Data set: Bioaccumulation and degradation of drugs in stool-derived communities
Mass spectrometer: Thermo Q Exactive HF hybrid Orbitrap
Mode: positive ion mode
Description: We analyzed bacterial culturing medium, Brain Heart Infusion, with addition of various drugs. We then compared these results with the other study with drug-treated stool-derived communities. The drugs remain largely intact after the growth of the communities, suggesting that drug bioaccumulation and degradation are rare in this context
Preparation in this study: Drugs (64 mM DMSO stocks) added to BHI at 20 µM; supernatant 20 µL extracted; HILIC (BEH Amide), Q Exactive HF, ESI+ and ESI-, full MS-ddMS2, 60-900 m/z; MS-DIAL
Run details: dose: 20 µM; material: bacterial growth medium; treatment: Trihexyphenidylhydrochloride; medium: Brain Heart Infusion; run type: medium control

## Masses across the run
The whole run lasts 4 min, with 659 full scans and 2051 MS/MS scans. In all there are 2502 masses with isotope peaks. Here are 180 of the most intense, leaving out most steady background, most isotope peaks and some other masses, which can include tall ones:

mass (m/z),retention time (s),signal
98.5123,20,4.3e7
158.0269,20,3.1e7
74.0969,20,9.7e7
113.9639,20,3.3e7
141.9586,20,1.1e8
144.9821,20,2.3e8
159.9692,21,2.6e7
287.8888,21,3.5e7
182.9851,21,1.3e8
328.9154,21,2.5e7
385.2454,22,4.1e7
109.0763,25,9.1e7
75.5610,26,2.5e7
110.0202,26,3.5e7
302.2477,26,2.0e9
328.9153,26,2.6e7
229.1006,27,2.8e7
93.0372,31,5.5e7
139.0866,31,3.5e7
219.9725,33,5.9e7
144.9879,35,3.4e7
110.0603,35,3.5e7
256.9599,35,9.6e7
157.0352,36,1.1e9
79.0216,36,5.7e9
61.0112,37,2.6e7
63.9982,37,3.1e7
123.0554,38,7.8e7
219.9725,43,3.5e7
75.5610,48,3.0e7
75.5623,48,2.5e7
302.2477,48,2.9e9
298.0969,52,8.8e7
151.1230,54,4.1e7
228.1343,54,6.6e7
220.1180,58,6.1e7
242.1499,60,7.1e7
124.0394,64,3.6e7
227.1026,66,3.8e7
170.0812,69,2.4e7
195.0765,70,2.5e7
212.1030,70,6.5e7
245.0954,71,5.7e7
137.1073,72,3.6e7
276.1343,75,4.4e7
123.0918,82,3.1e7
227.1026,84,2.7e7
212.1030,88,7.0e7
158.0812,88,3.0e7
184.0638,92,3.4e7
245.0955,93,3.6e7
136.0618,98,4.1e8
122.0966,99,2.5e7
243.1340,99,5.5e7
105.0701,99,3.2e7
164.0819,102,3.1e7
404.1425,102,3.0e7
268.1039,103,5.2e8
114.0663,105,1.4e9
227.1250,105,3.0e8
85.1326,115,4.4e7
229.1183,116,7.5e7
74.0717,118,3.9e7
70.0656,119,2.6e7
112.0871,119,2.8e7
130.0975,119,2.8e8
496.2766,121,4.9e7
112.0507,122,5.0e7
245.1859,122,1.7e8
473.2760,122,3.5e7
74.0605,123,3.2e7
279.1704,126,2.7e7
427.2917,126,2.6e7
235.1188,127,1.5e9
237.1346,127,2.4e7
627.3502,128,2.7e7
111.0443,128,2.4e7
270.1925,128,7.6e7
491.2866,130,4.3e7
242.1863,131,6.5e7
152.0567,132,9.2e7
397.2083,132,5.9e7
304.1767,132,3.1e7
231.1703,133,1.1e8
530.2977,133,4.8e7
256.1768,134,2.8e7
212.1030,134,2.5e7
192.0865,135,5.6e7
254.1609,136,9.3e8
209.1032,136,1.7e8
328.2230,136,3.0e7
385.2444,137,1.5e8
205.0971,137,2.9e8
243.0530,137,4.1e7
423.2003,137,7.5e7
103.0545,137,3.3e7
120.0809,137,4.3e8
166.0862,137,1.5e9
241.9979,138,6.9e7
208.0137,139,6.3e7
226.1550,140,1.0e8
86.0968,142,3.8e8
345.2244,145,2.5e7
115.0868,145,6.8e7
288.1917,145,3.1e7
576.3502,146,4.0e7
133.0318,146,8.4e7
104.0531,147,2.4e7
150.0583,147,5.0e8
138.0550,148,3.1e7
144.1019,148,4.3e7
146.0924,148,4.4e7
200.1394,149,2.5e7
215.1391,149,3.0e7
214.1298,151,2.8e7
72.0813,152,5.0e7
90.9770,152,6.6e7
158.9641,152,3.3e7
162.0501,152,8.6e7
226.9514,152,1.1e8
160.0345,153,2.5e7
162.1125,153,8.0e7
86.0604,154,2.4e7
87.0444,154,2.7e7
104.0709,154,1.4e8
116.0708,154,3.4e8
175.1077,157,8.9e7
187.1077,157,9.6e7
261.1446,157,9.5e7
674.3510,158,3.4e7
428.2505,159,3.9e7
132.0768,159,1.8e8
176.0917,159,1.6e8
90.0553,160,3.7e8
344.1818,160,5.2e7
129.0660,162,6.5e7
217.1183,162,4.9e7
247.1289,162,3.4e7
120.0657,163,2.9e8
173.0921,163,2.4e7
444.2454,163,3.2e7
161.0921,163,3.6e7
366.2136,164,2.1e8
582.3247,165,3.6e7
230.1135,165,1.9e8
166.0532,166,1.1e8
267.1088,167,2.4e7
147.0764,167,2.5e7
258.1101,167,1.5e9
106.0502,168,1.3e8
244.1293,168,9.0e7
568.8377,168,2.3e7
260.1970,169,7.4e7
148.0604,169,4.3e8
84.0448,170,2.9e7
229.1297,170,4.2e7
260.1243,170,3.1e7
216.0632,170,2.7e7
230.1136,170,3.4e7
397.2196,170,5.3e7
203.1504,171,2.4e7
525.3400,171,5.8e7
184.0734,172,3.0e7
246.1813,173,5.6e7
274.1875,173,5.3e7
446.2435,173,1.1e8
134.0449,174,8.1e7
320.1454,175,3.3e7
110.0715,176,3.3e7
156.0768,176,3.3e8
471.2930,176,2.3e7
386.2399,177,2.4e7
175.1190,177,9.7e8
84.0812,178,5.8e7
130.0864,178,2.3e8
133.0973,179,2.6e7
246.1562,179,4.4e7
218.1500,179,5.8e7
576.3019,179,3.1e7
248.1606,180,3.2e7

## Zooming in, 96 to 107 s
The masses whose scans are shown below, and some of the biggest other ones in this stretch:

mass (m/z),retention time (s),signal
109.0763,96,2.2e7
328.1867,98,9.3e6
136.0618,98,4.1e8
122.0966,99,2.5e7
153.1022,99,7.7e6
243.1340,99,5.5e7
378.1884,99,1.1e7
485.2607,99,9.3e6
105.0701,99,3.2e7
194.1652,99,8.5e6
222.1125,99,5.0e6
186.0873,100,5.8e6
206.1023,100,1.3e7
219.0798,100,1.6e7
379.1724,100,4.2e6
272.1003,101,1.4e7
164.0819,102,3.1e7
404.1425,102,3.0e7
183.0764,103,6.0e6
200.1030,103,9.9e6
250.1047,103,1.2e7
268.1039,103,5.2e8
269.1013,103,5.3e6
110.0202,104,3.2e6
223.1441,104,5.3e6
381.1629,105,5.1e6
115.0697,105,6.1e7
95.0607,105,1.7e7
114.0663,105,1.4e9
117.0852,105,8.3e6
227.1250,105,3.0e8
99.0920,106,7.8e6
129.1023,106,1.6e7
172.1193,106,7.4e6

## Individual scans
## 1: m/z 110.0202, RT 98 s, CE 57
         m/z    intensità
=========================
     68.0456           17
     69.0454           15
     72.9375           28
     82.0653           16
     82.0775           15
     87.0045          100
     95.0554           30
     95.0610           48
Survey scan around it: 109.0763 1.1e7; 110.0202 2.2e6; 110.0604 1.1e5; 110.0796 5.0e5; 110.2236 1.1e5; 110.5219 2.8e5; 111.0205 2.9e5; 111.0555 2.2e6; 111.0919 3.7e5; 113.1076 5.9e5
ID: Reads as inorganic or metal-containing ion. This scan alone may not settle the call. Confidence 0.90.

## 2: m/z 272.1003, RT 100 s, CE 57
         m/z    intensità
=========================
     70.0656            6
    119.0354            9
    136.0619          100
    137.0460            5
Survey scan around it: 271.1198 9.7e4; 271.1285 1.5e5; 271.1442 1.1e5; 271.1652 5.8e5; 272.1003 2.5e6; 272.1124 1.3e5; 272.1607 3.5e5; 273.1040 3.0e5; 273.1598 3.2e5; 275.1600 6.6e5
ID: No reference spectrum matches. Formula: undetermined. Low-mass fragments fit 136.0619 C5H6N5+, 119.0354 C5H3N4+, 70.0656 C4H8N+. Often a marker: 136.0619 (protonated adenine); isomers are possible.

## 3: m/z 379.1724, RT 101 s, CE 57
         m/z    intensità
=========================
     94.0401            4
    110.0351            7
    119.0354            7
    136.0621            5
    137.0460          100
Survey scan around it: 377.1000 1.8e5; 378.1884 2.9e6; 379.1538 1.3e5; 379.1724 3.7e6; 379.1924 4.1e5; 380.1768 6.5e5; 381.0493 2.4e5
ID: Ion formula probably C16H23N6O5+. Confidence 0.51.
Peak formulas, by exact mass: 137.0460: C5H5N4O+; 136.0621: C5H6N5+; 119.0354: C5H3N4+; 110.0351: C4H4N3O+

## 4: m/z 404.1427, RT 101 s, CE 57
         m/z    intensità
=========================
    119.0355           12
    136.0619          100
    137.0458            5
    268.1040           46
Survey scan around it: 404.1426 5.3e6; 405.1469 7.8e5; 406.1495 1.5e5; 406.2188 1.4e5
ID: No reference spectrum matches. Tentative formulas, best first: C15H18N9O5+, score 0.66. Top candidate: [M+H]+ of C15H17N9O5. Assuming C15H18N9O5+: fragment formulas: 268.1040 C10H14N5O4+, 136.0619 C5H6N5+, 119.0355 C5H3N4+.

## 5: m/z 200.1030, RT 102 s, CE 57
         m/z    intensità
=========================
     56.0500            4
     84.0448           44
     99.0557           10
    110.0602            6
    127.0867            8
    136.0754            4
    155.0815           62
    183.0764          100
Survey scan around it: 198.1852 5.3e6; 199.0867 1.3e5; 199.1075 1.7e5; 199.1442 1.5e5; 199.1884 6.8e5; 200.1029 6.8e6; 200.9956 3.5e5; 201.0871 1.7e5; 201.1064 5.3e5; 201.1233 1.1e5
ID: The ion is C8H14N3O3+. Confidence 0.99.
Possible structures for C8H13N3O3 [M+H]+ (probability): 3-[(2S,5S)-5-methyl-3,6-dioxopiperazin-2-yl]propanamide, CC1NC(=O)C(CCC(N)=O)NC1=O, p=0.27; other, p=0.73
Peak formulas, by exact mass: 183.0764: C8H11N2O3+ loss of NH3; 155.0815: C7H11N2O2+ loss of CH3NO; 127.0867: C6H11N2O+ loss of C2H3NO2; 110.0602: C6H8NO+ loss of C2H6N2O2; 99.0557: C4H7N2O+; 84.0448: C4H6NO+

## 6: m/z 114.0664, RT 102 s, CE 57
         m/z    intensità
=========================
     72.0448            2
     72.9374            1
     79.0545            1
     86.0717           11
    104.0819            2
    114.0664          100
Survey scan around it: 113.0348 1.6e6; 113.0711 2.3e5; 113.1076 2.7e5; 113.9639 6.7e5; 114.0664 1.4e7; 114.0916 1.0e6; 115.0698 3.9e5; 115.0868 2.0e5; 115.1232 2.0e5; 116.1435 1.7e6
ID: The ion is C4H8N3O+. May be an in-source fragment. Confidence 1.00.
Peak formulas, by exact mass: 114.0664: C4H8N3O+ precursor; 86.0717: C3H8N3+ loss of CO; 72.0448: C3H6NO+ loss of CH2N2

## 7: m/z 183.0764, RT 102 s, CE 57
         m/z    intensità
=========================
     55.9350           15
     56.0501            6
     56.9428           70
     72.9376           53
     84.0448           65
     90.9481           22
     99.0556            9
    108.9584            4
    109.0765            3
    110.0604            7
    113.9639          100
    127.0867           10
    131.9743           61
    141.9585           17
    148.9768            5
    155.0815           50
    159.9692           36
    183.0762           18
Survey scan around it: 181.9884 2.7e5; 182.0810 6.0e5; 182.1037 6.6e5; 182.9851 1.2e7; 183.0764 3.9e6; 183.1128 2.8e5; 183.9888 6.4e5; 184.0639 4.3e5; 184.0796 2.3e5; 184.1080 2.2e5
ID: Comes out with scan 5, which has this ion among its fragments, so it may be a piece broken off in the ion source. From this scan alone: The ion is C8H11N2O3+. Another ion of the same compound would help confirm this. Some main peaks are unassigned, so the spectrum may be mixed. The spectrum may be mixed.

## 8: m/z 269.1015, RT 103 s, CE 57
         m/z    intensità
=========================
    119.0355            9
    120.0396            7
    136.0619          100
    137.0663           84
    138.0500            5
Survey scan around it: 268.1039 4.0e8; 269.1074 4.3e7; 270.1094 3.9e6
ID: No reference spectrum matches. Formula: undetermined. Low-mass fragments fit 136.0619 C5H6N5+, 119.0355 C5H3N4+. Often a marker: 136.0619 (protonated adenine); isomers are possible. The spectrum may be mixed.

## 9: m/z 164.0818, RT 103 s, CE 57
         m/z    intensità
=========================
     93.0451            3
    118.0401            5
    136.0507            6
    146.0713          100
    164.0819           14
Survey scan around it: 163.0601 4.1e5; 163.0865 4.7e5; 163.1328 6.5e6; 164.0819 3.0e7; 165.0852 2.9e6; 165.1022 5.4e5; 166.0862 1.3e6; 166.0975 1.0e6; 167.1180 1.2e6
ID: Likely formula C8H9N3O ([M+H]+, ion C8H10N3O+). Confidence 0.99.
Peak formulas, by exact mass: 164.0819: C8H10N3O+ precursor; 146.0713: C8H8N3+ loss of H2O; 136.0507: C6H6N3O+ loss of C2H4; 118.0401: C6H4N3+ loss of C2H6O

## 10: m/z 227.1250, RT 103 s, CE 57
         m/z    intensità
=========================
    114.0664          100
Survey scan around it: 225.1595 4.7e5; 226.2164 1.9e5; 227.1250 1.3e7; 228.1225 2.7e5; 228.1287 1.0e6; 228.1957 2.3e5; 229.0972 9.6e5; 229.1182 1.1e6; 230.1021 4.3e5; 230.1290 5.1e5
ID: The ion is C8H15N6O2+. Confidence 0.99.
Peak formulas, by exact mass: 114.0664: C4H8N3O+

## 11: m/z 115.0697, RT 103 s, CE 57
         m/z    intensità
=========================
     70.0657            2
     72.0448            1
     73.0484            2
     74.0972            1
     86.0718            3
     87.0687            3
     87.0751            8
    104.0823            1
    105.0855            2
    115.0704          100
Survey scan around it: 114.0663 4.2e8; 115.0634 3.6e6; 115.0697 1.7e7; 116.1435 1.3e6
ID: The ion is C4H8N3O+. The selected precursor is its M+1 isotope peak.

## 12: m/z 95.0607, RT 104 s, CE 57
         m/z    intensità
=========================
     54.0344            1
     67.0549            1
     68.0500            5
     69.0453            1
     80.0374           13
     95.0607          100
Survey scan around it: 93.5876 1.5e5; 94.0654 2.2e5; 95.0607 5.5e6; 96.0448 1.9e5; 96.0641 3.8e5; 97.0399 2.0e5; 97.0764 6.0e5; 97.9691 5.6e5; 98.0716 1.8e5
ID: Likely formula C5H6N2 ([M+H]+, ion C5H7N2+). Confidence 0.88.
Possible structures for C5H6N2 [M+H]+ (probability): 2-methylpyrazine, Cc1cnccn1, p=0.30; other, p=0.70
Peak formulas, by exact mass: 95.0607: C5H7N2+ precursor; 80.0374: C4H4N2+•; 68.0500: C4H6N+ loss of HCN; 54.0344: C3H4N+ loss of C2H3N

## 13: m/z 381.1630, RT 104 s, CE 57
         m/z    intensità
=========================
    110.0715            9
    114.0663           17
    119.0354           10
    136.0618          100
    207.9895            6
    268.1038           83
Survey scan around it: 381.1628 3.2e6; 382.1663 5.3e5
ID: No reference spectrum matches. Formula: undetermined. Low-mass fragments fit 136.0618 C5H6N5+, 119.0354 C5H3N4+, 114.0663 C4H8N3O+, 110.0715 C5H8N3+. Often a marker: 136.0618 (protonated adenine); isomers are possible.

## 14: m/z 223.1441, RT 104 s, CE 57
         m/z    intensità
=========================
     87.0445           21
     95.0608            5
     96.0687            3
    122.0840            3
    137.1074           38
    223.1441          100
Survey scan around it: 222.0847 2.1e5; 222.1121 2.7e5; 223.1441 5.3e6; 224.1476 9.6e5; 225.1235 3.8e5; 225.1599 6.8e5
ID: The ion is C12H19N2O2+. Confidence 1.00.
Peak formulas, by exact mass: 223.1441: C12H19N2O2+ precursor; 137.1074: C8H13N2+ loss of C4H6O2; 95.0608: C5H7N2+; 87.0445: C4H7O2+

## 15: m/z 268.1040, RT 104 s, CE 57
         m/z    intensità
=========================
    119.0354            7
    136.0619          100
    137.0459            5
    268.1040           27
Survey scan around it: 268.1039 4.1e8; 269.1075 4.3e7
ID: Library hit: Adenosine; C10H13N5O4; [M+H]+; Nc1ncnc2c1ncn2C1OC(CO)C(O)C1O. Regioisomers cannot be ruled out by MS2.
Peak formulas, by exact mass: 268.1040: C10H14N5O4+ precursor; 137.0459: C5H5N4O+; 136.0619: C5H6N5+ protonated adenine; 119.0354: C5H3N4+

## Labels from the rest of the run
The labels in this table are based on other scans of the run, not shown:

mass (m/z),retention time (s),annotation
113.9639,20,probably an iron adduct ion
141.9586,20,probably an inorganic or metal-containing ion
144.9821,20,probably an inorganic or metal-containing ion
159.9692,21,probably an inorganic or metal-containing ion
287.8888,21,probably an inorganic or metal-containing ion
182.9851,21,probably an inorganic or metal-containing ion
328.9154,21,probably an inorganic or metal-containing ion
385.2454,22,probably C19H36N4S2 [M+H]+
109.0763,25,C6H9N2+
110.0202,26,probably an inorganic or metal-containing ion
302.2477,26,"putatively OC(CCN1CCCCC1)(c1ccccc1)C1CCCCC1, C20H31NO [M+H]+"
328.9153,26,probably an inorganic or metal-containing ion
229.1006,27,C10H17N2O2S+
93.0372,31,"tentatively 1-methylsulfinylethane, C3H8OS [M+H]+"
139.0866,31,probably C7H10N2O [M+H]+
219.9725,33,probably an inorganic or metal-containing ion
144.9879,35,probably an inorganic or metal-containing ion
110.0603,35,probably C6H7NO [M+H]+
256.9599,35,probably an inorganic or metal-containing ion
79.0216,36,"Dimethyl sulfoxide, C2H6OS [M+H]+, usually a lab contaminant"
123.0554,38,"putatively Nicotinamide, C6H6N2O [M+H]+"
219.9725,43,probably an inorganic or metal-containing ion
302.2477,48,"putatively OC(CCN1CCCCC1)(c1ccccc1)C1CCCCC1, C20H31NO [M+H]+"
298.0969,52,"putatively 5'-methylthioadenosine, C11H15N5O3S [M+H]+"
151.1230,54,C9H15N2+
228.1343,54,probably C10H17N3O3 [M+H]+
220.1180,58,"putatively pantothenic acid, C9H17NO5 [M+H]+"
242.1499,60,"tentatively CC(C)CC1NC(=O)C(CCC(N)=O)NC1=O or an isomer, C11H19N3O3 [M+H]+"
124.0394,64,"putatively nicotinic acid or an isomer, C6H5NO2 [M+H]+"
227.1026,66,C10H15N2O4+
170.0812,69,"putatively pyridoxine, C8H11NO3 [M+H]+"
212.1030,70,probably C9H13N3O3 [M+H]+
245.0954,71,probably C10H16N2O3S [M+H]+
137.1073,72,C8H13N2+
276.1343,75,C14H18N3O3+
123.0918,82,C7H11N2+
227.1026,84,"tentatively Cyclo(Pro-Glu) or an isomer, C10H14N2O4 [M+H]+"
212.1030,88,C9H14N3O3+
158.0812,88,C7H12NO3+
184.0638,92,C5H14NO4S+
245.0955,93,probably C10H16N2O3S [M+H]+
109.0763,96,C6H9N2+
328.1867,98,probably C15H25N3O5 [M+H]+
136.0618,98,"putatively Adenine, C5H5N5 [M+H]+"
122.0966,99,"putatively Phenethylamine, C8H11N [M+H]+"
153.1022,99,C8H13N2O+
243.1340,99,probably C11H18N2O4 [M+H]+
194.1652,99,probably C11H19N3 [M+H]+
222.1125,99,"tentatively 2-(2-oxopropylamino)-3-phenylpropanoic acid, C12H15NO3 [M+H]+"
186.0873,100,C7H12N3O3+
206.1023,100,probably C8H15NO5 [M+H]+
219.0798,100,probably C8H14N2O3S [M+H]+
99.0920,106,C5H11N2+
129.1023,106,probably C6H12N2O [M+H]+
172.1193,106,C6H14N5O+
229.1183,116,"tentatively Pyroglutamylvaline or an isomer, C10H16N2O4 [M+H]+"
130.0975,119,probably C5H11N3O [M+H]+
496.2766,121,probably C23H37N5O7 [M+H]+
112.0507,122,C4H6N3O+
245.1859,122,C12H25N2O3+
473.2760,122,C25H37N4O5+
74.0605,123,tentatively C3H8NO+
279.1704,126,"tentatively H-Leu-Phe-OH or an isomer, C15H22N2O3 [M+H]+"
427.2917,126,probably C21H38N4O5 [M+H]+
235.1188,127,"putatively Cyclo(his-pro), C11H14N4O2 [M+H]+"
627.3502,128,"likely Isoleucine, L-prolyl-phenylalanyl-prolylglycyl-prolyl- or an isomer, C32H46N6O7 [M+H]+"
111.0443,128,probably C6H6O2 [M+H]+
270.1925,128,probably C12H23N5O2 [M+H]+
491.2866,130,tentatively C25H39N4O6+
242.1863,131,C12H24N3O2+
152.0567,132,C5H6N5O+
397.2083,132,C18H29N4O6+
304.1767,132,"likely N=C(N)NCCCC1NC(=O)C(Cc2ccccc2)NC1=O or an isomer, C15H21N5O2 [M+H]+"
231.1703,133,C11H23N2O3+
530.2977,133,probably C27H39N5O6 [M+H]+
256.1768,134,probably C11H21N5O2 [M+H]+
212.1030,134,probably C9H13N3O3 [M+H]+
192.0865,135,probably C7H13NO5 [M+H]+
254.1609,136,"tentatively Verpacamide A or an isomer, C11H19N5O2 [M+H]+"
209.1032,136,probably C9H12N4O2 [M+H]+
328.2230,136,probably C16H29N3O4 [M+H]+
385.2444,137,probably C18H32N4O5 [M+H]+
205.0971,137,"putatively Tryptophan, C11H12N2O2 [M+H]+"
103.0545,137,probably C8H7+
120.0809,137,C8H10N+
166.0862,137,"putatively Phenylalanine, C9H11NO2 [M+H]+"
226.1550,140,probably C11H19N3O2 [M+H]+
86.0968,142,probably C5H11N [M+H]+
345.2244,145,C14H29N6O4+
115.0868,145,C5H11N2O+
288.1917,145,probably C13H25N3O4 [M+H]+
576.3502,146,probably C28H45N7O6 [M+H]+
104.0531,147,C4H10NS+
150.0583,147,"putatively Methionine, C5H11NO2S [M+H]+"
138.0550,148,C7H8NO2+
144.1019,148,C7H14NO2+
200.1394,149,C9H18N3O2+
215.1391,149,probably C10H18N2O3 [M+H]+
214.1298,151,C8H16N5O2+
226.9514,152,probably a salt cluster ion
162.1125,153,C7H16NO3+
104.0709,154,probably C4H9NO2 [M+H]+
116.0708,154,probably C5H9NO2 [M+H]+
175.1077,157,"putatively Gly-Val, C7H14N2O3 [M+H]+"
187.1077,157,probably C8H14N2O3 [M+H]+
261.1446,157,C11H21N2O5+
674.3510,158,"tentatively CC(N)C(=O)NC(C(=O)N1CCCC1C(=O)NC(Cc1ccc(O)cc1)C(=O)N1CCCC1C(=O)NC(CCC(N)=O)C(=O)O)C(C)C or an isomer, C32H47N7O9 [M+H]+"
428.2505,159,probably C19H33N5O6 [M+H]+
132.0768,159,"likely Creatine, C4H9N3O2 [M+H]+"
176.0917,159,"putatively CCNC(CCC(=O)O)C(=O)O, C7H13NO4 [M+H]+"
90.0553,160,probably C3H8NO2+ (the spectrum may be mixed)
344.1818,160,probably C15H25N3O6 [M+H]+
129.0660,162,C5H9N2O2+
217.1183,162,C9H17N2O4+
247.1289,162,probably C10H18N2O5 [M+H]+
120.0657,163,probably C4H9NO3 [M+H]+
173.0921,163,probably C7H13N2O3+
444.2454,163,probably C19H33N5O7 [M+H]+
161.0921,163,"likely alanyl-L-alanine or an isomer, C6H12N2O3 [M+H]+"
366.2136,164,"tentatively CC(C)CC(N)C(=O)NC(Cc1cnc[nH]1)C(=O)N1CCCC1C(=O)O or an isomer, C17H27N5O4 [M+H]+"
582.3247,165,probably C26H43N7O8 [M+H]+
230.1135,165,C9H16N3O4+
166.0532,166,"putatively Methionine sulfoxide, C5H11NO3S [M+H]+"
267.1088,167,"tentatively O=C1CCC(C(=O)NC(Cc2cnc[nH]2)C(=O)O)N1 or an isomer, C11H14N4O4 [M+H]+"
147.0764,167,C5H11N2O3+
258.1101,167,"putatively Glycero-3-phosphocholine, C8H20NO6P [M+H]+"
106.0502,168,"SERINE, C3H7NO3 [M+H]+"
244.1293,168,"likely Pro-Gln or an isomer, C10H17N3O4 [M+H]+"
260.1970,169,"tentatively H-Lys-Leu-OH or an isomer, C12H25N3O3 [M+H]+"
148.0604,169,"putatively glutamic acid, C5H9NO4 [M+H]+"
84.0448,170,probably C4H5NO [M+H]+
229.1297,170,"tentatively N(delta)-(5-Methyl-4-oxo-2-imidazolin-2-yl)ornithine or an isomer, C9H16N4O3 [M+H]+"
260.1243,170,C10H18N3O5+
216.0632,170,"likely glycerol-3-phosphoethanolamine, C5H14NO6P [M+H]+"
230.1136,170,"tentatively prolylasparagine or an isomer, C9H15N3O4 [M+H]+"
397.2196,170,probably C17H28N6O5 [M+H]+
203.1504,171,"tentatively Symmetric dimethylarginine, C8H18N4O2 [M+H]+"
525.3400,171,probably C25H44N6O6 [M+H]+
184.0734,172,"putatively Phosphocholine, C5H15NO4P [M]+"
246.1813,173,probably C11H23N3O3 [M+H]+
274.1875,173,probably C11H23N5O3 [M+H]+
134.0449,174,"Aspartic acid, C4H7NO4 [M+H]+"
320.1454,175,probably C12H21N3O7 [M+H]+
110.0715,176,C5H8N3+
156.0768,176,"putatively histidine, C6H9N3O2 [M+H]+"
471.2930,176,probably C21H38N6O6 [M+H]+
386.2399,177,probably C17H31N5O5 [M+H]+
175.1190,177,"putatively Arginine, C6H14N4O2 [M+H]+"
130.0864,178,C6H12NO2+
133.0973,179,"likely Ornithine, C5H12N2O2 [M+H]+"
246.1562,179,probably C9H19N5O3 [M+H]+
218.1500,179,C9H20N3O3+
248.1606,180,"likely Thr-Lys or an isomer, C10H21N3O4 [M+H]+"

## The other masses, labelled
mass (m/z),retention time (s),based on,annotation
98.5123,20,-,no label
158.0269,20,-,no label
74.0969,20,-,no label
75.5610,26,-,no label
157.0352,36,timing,"probably [2M+H]+ of the molecule that gives 79.0216 (Dimethyl sulfoxide), usually a lab contaminant"
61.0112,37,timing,"probably [M+H-H2O]+ of the molecule that gives 79.0216 (Dimethyl sulfoxide), usually a lab contaminant"
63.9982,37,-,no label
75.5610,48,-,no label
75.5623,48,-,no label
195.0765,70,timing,probably [M+H-NH3]+ of the molecule that gives 212.1030 (C9H13N3O3)
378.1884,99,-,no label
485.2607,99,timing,probably [2M+H]+ of the molecule that gives 243.1340 (C11H18N2O4)
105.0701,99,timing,probably [M+H-NH3]+ of the molecule that gives 122.0966 (putatively Phenethylamine)
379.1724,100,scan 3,tentatively C16H23N6O5+
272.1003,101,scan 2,no label
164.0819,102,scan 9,probably C8H9N3O [M+H]+
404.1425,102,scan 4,no label
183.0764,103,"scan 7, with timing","C8H11N2O3+, probably an in-source fragment of the molecule that gives 200.1030 (C8H14N3O3+)"
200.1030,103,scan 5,C8H14N3O3+
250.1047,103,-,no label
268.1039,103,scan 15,"putatively Adenosine, C10H13N5O4 [M+H]+"
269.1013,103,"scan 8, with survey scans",probably an isotope peak of 268.1039
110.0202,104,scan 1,probably an inorganic or metal-containing ion
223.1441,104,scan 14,C12H19N2O2+
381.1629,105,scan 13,no label
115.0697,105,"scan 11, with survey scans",probably an isotope peak of 114.0663
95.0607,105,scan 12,probably C5H6N2 [M+H]+
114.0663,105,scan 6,C4H8N3O+
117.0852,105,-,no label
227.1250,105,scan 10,C8H15N6O2+
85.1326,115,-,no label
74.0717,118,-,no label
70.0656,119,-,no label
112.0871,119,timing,probably [M+H-H2O]+ of the molecule that gives 130.0975 (C5H11N3O)
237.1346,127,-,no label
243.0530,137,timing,probably [M+K]+ of the molecule that gives 205.0971 (putatively Tryptophan)
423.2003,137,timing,probably [M+K]+ of the molecule that gives 385.2444 (C18H32N4O5)
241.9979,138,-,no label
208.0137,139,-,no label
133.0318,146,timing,probably [M+H-NH3]+ of the molecule that gives 150.0583 (putatively Methionine)
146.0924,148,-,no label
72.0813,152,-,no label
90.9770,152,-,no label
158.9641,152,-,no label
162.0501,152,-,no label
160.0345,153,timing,probably [M+2Na-H]+ of the molecule that gives 116.0708 (C5H9NO2)
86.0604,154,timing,probably [M+H-H2O]+ of the molecule that gives 104.0709 (C4H9NO2)
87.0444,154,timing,probably [M+H-NH3]+ of the molecule that gives 104.0709 (C4H9NO2)
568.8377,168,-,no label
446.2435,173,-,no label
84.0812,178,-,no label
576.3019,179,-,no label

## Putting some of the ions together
- At 36 s, 3 masses probably come from one molecule, Dimethyl sulfoxide (C2H6OS), usually a lab contaminant: 79.0216 [M+H]+, 61.0112 [M+H-H2O]+ and 157.0352 [2M+H]+.
- At 70 s, 2 masses probably come from one molecule, C9H13N3O3: 212.1030 [M+H]+ and 195.0765 [M+H-NH3]+.
- At 99 s, 2 masses probably come from one molecule, putatively Phenethylamine (C8H11N): 122.0966 [M+H]+ and 105.0701 [M+H-NH3]+.
- At 99 s, 2 masses probably come from one molecule, C11H18N2O4: 243.1340 [M+H]+ and 485.2607 [2M+H]+.
- At 119 s, 2 masses probably come from one molecule, C5H11N3O: 130.0975 [M+H]+ and 112.0871 [M+H-H2O]+.
- At 137 s, 2 masses probably come from one molecule, C18H32N4O5: 385.2444 [M+H]+ and 423.2003 [M+K]+.
- At 137 s, 2 masses probably come from one molecule, putatively Tryptophan (C11H12N2O2): 205.0971 [M+H]+ and 243.0530 [M+K]+.
- At 147 s, 2 masses probably come from one molecule, putatively Methionine (C5H11NO2S): 150.0583 [M+H]+ and 133.0318 [M+H-NH3]+.
- At 154 s, 3 masses probably come from one molecule, C4H9NO2: 104.0709 [M+H]+, 86.0604 [M+H-H2O]+ and 87.0444 [M+H-NH3]+.
- At 154 s, 2 masses probably come from one molecule, C5H9NO2: 116.0708 [M+H]+ and 160.0345 [M+2Na-H]+.